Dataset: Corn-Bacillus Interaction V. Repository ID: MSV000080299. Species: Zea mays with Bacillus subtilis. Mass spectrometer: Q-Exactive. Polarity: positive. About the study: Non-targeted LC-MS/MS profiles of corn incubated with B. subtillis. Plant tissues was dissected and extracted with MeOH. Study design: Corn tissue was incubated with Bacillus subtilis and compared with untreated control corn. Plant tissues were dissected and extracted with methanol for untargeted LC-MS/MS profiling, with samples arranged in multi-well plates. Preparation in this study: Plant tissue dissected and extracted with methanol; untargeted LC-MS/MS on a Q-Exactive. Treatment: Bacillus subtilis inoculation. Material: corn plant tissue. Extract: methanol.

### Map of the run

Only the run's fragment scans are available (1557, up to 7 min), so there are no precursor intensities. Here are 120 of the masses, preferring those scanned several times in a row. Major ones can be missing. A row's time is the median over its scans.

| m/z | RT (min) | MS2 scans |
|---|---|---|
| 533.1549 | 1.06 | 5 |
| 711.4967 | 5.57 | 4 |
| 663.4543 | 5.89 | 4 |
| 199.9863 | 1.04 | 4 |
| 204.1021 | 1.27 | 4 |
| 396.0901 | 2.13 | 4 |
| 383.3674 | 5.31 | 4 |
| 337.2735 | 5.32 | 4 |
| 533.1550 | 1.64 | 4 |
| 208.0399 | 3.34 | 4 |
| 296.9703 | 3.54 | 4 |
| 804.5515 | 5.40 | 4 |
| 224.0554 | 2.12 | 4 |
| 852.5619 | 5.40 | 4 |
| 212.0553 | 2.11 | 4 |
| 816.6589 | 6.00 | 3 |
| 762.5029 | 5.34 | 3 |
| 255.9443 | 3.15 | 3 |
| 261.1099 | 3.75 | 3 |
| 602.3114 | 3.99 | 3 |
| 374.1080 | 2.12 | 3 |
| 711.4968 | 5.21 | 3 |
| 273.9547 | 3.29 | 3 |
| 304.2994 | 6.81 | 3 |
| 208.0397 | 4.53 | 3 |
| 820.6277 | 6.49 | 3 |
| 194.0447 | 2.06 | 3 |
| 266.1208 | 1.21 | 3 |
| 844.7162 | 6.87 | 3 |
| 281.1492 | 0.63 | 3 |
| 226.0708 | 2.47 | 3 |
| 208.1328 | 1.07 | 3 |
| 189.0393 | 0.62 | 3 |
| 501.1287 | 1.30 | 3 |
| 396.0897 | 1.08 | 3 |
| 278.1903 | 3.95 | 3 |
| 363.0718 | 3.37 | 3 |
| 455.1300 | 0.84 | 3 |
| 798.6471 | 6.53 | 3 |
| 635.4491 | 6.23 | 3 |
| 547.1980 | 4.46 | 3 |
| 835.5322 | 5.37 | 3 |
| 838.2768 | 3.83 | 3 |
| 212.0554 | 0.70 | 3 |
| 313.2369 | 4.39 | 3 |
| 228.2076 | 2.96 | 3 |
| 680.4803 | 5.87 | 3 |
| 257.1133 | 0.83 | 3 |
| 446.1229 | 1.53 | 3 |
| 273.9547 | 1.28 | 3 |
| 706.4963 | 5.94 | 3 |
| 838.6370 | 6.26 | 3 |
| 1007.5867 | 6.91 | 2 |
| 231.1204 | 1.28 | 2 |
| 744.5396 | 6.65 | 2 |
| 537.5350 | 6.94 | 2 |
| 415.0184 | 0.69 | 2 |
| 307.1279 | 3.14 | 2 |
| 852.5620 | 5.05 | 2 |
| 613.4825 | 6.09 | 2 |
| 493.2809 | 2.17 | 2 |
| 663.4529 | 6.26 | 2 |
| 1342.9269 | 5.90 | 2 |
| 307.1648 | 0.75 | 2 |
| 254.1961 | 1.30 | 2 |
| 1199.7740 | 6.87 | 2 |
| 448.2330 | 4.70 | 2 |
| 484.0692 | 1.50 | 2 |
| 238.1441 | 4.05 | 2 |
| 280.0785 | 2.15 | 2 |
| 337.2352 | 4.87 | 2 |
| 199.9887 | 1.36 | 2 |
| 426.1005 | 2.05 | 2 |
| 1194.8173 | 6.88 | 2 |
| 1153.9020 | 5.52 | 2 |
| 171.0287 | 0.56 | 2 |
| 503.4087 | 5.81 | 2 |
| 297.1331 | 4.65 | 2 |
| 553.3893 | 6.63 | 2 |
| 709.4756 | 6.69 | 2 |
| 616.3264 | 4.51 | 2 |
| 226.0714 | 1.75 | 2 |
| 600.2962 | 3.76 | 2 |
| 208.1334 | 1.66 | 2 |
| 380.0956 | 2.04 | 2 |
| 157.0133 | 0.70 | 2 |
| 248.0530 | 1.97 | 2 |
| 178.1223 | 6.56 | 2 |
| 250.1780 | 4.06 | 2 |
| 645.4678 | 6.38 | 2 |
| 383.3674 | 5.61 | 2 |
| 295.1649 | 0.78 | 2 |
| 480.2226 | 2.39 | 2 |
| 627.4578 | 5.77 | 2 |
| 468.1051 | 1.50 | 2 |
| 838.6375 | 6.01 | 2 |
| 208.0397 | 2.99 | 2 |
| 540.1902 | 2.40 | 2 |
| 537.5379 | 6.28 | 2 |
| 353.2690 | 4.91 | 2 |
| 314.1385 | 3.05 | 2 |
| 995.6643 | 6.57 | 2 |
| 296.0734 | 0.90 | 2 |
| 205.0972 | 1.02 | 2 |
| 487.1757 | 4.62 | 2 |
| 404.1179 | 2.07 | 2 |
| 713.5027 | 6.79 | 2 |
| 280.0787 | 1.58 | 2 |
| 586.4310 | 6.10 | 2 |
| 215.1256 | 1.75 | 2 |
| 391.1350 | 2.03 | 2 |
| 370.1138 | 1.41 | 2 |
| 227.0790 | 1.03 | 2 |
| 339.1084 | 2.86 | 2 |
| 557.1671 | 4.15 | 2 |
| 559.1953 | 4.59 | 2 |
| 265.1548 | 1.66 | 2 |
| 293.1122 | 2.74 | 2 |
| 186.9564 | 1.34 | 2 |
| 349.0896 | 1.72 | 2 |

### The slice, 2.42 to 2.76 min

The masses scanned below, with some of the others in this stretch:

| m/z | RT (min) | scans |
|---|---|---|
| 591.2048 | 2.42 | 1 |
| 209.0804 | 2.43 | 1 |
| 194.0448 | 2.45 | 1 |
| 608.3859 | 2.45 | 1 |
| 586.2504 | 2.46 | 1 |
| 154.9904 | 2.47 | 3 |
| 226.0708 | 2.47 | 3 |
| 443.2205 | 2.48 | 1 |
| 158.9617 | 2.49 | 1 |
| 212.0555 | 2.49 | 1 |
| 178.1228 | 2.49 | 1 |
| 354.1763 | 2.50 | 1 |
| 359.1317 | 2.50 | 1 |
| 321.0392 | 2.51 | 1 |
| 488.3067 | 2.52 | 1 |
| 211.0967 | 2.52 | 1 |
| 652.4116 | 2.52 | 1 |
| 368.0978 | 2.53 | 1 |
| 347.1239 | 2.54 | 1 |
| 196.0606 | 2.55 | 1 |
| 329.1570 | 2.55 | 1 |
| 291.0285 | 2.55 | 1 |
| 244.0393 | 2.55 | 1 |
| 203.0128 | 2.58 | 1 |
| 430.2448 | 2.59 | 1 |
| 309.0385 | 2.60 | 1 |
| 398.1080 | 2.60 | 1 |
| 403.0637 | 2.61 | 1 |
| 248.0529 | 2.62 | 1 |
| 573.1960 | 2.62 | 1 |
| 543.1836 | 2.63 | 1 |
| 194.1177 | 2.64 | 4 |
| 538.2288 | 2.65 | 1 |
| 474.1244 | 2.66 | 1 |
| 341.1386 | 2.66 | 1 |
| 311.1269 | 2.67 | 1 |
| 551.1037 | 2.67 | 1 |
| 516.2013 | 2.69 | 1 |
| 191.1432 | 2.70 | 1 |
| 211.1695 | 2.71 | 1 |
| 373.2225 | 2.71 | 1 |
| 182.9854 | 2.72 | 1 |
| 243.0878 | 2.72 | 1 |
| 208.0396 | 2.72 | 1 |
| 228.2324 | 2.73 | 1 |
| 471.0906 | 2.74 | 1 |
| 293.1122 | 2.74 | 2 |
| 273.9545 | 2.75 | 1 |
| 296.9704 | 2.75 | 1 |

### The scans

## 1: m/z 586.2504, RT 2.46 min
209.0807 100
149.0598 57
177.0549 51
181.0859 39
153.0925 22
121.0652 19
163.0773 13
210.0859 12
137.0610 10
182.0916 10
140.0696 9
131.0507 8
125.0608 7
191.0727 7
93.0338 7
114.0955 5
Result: Tentatively Citrusin B, COc1cc(C(O)C(CO)Oc2c(OC)cc(C=CCO)cc2OC)ccc1OC1OC(CO)C(O)C(O)C1O or a related isomer (C27H36O13, [M+NH4]+).
Peak formulas, by exact mass:
  209.0807: C11H13O4+
  181.0859: C10H13O3+
  177.0549: C10H9O3+
  149.0598: C9H9O2+
  121.0652: C8H9O+
  93.0338: C6H5O+
Possible structures for C27H36O13 [M+NH4]+ (probability):
  0.30 Citrusin B, COc1cc(C(O)C(CO)Oc2c(OC)cc(C=CCO)cc2OC)ccc1OC1OC(CO)C(O)C(O)C1O
  0.11 Guaiacylglycerol beta-sinapyl ether 7-O-glucoside, COc1cc(C(OC2OC(CO)C(O)C(O)C2O)C(CO)Oc2c(OC)cc(C=CCO)cc2OC)ccc1O
  0.03 COc1cc(C(O)C(CO)Oc2c(OC)cc(C=CCOC3OC(CO)C(O)C(O)C3O)cc2OC)ccc1O
  0.56 other

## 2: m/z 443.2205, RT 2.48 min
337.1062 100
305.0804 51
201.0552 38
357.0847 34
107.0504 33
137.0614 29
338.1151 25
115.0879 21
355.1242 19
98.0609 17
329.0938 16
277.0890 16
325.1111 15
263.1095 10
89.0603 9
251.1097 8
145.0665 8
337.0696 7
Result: By mass alone: 89.0603 C4H9O2+.

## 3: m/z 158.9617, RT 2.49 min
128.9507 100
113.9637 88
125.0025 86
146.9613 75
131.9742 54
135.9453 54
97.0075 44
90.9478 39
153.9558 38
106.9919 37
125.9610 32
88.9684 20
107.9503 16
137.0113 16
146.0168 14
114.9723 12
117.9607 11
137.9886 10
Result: Reads as salt cluster ion.

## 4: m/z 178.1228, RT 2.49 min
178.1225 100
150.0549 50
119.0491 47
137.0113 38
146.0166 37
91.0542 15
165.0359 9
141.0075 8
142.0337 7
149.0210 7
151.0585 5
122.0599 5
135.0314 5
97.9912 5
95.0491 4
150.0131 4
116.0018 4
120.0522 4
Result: Ion C11H16NO+, likely [M+H]+ of C11H15NO; structure open.

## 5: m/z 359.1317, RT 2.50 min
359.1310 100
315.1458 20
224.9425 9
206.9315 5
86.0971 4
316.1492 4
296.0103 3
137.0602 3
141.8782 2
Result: By mass alone: 137.0602 C8H9O2+, 86.0971 C5H12N+. Possible markers: 86.0971 (leucine or isoleucine immonium).

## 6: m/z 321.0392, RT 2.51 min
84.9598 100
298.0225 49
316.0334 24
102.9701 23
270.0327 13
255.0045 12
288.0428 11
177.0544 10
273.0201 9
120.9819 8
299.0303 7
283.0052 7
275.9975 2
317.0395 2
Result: Likely calcium adduct ion: CaC12H13N2O6+.

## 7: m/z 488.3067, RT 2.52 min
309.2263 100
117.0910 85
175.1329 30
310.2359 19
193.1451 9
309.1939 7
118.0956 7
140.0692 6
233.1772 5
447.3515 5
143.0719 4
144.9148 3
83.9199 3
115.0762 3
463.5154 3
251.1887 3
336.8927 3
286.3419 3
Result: Ion formula probably C21H46NO11+. This ion alone may not settle the call.
Peak formulas, by exact mass:
  309.2263: C15H33O6+
  175.1329: C9H19O3+
  117.0910: C6H13O2+

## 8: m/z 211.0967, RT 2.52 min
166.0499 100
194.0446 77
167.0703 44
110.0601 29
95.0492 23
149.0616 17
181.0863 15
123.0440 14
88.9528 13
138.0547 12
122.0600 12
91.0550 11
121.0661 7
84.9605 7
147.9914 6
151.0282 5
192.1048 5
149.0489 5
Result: Composition C11H15O4+; not identified further. A better scan would help confirm this. Some main peaks are unassigned, so the spectrum may be mixed.

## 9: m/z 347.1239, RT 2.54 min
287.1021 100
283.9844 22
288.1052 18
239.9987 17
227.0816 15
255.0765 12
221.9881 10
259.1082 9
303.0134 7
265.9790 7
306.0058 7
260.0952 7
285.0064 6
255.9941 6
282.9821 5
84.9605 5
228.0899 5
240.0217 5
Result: Ion C17H19N2O6+, likely [M+H]+ of C17H18N2O6; structure open.
Peak formulas, by exact mass:
  287.1021: C15H15N2O4+
  259.1082: C14H15N2O3+
  255.0765: C14H11N2O3+
  227.0816: C13H11N2O2+

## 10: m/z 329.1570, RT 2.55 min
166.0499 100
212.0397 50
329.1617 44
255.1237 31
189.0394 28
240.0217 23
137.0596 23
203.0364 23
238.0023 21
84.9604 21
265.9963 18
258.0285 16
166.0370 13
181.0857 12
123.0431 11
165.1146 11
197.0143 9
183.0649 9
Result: Ion formula probably C14H26NaO7+. A better scan would help confirm this. Some main peaks are unassigned, so the spectrum may be mixed.

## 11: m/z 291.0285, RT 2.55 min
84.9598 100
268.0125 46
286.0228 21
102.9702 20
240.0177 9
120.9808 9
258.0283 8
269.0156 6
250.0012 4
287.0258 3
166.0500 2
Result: Likely calcium adduct ion: CaC11H11N2O5+.

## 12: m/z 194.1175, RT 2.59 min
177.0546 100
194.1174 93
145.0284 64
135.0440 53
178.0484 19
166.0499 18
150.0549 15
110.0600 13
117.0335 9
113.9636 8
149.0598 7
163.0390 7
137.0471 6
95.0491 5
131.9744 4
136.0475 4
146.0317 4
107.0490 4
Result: Ion formula probably C11H16NO2+. Some main peaks are unassigned, so the spectrum may be mixed.

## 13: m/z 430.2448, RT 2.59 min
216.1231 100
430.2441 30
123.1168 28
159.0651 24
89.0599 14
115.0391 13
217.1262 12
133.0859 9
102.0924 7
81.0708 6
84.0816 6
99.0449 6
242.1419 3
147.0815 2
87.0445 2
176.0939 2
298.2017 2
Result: [M+H]+ of C21H35NO8, probably COC(=O)CCC(=O)OCCN1C(C)(C)CC(OC(=O)CCC(=O)OC)CC1(C)C.
Peak formulas, by exact mass:
  430.2441: C21H36NO8+ (precursor)
  216.1231: C10H18NO4+
  159.0651: C7H11O4+
  133.0859: C6H13O3+
  123.1168: C9H15+
  115.0391: C5H7O3+
  99.0449: C5H7O2+
  89.0599: C4H9O2+
  84.0816: C5H10N+ tetrahydropyridinium (piperidine type)
  81.0708: C6H9+
Possible structures for C21H35NO8 [M+H]+ (probability):
  0.77 COC(=O)CCC(=O)OCCN1C(C)(C)CC(OC(=O)CCC(=O)OC)CC1(C)C
  0.23 other

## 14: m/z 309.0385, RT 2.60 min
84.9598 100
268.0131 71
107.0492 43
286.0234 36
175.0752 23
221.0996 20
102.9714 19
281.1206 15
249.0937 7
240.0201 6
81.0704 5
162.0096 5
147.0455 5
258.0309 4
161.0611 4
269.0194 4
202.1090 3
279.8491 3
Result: By mass alone: 107.0492 C7H7O+, 81.0704 C6H9+.

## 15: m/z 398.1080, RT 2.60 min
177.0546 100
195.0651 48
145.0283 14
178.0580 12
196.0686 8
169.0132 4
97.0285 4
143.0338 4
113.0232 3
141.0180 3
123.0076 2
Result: Ion formula probably C17H20NO10+. This ion alone may not settle the call.
Peak formulas, by exact mass:
  195.0651: C10H11O4+
  177.0546: C10H9O3+
  169.0132: C7H5O5+
  145.0283: C9H5O2+

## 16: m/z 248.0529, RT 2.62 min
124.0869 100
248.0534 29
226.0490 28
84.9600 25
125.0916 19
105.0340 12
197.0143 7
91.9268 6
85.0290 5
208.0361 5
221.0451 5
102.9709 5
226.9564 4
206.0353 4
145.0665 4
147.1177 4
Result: Composition C10H11NNaO5+; not identified further. This ion alone may not settle the call. Some main peaks are unassigned, so the spectrum may be mixed.

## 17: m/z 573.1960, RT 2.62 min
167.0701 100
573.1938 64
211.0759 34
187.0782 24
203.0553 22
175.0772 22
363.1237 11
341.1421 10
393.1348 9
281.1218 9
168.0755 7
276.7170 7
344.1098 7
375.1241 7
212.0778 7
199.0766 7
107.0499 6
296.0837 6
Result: Ion C27H34NaO12+, likely [M+Na]+ of C27H34O12; structure open.
Peak formulas, by exact mass:
  573.1938: C27H34NaO12+ (precursor)
  211.0759: C14H11O2+
  203.0553: C8H11O6+
  167.0701: C9H11O3+
  107.0499: C7H7O+
Possible structures for C27H34O12 [M+Na]+ (probability):
  0.11 COc1cc(C2Oc3c(OC)cc(C=CCOC4OC(CO)C(O)C(O)C4O)cc3C2CO)cc(OC)c1O (in silico)
  0.89 other

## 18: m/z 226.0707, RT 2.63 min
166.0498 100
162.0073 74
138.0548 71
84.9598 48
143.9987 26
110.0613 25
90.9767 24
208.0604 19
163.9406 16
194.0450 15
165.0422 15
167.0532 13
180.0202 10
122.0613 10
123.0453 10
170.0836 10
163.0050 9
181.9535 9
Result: Composition C10H12NO5+; not identified further. A better scan would help confirm this.

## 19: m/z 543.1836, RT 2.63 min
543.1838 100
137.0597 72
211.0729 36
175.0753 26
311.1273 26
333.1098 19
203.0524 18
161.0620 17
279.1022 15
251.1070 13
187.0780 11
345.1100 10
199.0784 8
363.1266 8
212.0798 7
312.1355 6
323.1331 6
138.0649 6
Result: Tentatively COc1cc(C2Oc3c(OC)cc(C=CCOC4OC(CO)C(O)C(O)C4O)cc3C2CO)ccc1O or a related isomer (C26H32O11, [M+Na]+). Class: 2-arylbenzofuran flavonoids.
Peak formulas, by exact mass:
  543.1838: C26H32NaO11+ (precursor)
  363.1266: C13H24NaO10+
  345.1100: C20H18NaO4+
  333.1098: C19H18NaO4+
  323.1331: C13H23O9+
  311.1273: C19H19O4+
  279.1022: C18H15O3+
  251.1070: C17H15O2+
  211.0729: C12H12NaO2+
  203.0524: C6H12NaO6+
  175.0753: C11H11O2+
  137.0597: C8H9O2+
Possible structures for C26H32O11 [M+Na]+ (probability):
  0.35 COc1cc(C2Oc3c(OC)cc(C=CCOC4OC(CO)C(O)C(O)C4O)cc3C2CO)ccc1O
  0.08 Dehydrodiconiferyl alcohol 4-O-beta-D-glucopyranoside, COc1cc(C2Oc3c(OC)cc(C=CCO)cc3C2CO)ccc1OC1OC(CO)C(O)C(O)C1O
  0.57 other

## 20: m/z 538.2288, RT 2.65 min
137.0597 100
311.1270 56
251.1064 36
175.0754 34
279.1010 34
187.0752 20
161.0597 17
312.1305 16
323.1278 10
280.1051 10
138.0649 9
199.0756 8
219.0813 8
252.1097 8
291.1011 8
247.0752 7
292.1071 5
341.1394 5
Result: Appears at about the same time as scan 19, and together they fit one molecule, C26H32O11, as [M+Na]+ there and [M+NH4]+ here. Going by this scan only: Neutral formula C26H32O11 ([M+NH4]+); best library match Dehydrodiconiferyl alcohol 4-O-beta-D-glucopyranoside, SMILES COc1cc(C2Oc3c(OC)cc(C=CCO)cc3C2CO)ccc1OC1OC(CO)C(O)C(O)C1O. No standard was run, so an isomer is possible.
Peak formulas, by exact mass:
  341.1394: C20H21O5+
  311.1270: C19H19O4+
  291.1011: C19H15O3+
  279.1010: C18H15O3+
  251.1064: C17H15O2+
  247.0752: C17H11O2+
  219.0813: C16H11O+
  199.0756: C13H11O2+
  187.0752: C12H11O2+
  175.0754: C11H11O2+
  161.0597: C10H9O2+
  137.0597: C8H9O2+

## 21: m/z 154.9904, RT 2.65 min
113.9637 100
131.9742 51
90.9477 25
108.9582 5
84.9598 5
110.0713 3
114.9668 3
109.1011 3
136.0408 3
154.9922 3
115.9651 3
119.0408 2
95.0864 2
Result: Reads as inorganic or metal-containing ion.

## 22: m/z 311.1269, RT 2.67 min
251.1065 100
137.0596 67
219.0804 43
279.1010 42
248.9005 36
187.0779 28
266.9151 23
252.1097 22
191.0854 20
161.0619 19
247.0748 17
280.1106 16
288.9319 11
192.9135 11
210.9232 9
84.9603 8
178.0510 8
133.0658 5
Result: Ion formula probably C19H19O4+. A better scan would help confirm this.
Peak formulas, by exact mass:
  280.1106: C18H16O3+•
  279.1010: C18H15O3+
  251.1065: C17H15O2+
  247.0748: C17H11O2+
  219.0804: C16H11O+
  191.0854: C15H11+
  137.0596: C8H9O2+

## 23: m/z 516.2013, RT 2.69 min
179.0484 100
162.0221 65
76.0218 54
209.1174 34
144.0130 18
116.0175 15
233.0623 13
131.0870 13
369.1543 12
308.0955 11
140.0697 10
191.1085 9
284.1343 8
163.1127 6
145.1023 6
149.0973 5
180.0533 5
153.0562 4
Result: Ion C22H34N3O9S+, likely [M+H]+ of C22H33N3O9S; structure open.
Peak formulas, by exact mass:
  369.1543: C18H25O8+
  308.0955: C15H18NO4S+
  284.1343: C10H22NO8+
  209.1174: C12H17O3+
  163.1127: C11H15O+
  162.0221: C5H8NO3S+
  140.0697: C7H10NO2+
  76.0218: C2H6NS+
Possible structures for C22H33N3O9S [M+H]+ (probability):
  0.06 CCC=CCC1C(=O)CC(SCC(NC(=O)CCC(N)C(=O)O)C(=O)NCC(=O)O)C1CC(=O)O (in silico)
  0.04 CCC=CC(SCC(NC(=O)CCC(N)C(=O)O)C(=O)NCC(=O)O)C1C(=O)CCC1CC(=O)O (in silico)
  0.90 other

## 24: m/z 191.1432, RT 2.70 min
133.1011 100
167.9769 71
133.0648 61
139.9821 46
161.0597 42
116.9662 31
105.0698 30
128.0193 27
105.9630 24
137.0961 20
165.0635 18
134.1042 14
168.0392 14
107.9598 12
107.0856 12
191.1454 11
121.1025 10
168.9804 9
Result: Composition C13H19O+; not identified further. Some main peaks are unassigned, so the spectrum may be mixed.

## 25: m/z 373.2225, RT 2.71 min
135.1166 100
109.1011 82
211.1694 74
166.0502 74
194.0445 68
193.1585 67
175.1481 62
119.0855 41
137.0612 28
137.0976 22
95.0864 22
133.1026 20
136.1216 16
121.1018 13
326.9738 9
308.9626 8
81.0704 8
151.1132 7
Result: Ion formula probably C19H33O7+.
Peak formulas, by exact mass:
  211.1694: C13H23O2+
  193.1585: C13H21O+
  175.1481: C13H19+
  135.1166: C10H15+
  121.1018: C9H13+
  119.0855: C9H11+
  109.1011: C8H13+
  95.0864: C7H11+
  81.0704: C6H9+

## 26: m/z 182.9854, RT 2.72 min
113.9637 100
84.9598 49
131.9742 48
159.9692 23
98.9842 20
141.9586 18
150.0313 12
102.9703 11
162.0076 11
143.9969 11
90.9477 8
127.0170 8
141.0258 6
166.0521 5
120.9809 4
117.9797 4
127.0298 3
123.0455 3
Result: Reads as inorganic or metal-containing ion.

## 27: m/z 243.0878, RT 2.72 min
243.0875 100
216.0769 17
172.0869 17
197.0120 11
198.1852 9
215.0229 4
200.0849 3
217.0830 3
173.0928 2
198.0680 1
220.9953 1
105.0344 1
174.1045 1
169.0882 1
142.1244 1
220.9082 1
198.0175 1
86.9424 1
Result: [M+H]+ of C12H10N4O2, probably lumichrome, Cc1cc2nc3[nH]c(=O)[nH]c(=O)c3nc2cc1C. Class: Pteridines and derivatives.
Peak formulas, by exact mass:
  243.0875: C12H11N4O2+ (precursor)
  216.0769: C11H10N3O2+
  172.0869: C10H10N3+
  105.0344: C7H5O+
Possible structures for C12H10N4O2 [M+H]+ (probability):
  0.87 lumichrome, Cc1cc2nc3[nH]c(=O)[nH]c(=O)c3nc2cc1C
  0.13 other

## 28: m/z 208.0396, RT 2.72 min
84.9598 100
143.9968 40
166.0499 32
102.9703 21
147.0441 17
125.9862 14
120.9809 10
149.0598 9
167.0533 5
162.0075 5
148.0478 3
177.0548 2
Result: Likely calcium adduct ion: CaC7H10N3O2+. A better scan would help confirm this.

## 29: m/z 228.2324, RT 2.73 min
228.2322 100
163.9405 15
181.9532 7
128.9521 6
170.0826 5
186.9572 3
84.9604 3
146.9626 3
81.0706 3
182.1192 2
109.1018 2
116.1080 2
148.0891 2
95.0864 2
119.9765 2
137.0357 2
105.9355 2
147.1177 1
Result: Reads as inorganic or metal-containing ion.

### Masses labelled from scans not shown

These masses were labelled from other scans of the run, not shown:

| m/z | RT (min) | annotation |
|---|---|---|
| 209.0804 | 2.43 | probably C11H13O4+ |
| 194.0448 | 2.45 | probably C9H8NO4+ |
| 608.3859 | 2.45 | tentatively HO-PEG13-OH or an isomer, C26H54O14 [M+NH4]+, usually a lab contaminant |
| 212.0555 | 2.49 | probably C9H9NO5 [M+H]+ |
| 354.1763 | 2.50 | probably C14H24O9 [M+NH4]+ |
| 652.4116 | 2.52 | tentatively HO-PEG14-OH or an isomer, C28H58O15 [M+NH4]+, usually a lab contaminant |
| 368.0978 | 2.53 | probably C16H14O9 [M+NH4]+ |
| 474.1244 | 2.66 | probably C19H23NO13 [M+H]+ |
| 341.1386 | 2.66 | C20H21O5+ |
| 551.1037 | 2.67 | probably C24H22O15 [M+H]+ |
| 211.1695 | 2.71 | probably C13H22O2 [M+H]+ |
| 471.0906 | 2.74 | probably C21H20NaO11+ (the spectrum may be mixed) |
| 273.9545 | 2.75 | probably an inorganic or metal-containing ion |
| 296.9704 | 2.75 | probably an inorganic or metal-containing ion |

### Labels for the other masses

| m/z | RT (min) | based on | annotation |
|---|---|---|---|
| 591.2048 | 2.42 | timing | probably [M+Na]+ of the molecule that gives 586.2504 (tentatively Citrusin B or an isomer) |
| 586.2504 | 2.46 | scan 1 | tentatively Citrusin B or an isomer, C27H36O13 [M+NH4]+ |
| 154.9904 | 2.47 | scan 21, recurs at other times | probably an inorganic or metal-containing ion (perhaps background, or a peak's tail) |
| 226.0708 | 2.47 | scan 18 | probably C10H12NO5+ |
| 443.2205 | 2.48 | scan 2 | no label |
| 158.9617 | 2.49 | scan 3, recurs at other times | probably a salt cluster ion (perhaps background, or a peak's tail) |
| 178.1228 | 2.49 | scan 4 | probably C11H15NO [M+H]+ |
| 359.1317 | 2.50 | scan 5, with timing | probably [M+Na]+ of the molecule that gives 354.1763 (C14H24O9) |
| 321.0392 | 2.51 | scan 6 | probably a calcium adduct ion |
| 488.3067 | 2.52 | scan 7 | tentatively C21H46NO11+ |
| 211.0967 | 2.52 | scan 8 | probably C11H15O4+ (the spectrum may be mixed) |
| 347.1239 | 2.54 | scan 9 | probably C17H18N2O6 [M+H]+ |
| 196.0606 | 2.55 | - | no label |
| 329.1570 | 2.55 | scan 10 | tentatively C14H26NaO7+ (the spectrum may be mixed) |
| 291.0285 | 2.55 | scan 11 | probably a calcium adduct ion |
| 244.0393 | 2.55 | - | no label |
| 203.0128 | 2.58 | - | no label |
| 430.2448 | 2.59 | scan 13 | likely COC(=O)CCC(=O)OCCN1C(C)(C)CC(OC(=O)CCC(=O)OC)CC1(C)C, C21H35NO8 [M+H]+, usually a lab contaminant |
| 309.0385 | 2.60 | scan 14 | no label |
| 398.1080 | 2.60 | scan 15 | tentatively C17H20NO10+ |
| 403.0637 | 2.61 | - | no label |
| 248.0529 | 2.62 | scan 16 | probably C10H11NNaO5+ (the spectrum may be mixed) |
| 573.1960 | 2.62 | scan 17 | probably C27H34O12 [M+Na]+ |
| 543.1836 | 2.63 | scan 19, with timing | tentatively COc1cc(C2Oc3c(OC)cc(C=CCOC4OC(CO)C(O)C(O)C4O)cc3C2CO)ccc1O or an isomer, C26H32O11 [M+Na]+, though it may just be [M+Na]+ of the molecule that gives 538.2288 (C26H32O11) |
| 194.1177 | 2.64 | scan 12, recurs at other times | tentatively C11H16NO2+ (the spectrum may be mixed) (perhaps background, or a peak's tail) |
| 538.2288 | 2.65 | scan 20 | putatively Dehydrodiconiferyl alcohol 4-O-beta-D-glucopyranoside or an isomer, C26H32O11 [M+NH4]+ |
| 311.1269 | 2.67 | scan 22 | tentatively C19H19O4+ |
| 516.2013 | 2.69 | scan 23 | probably C22H33N3O9S [M+H]+ |
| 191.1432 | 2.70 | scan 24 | probably C13H19O+ (the spectrum may be mixed) |
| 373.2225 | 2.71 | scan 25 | tentatively C19H33O7+ |
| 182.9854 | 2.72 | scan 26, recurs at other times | probably an inorganic or metal-containing ion (perhaps background, or a peak's tail) |
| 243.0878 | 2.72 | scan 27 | likely lumichrome, C12H10N4O2 [M+H]+ |
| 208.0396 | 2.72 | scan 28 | probably a calcium adduct ion |
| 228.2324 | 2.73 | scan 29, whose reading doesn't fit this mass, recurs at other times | no label (perhaps background, or a peak's tail) |
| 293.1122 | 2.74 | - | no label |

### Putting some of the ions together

- At 2.46 min, 2 masses probably come from one molecule, tentatively Citrusin B or an isomer (C27H36O13): 586.2504 [M+NH4]+ and 591.2048 [M+Na]+.
- At 2.50 min, 2 masses probably come from one molecule, C14H24O9: 354.1763 [M+NH4]+ and 359.1317 [M+Na]+.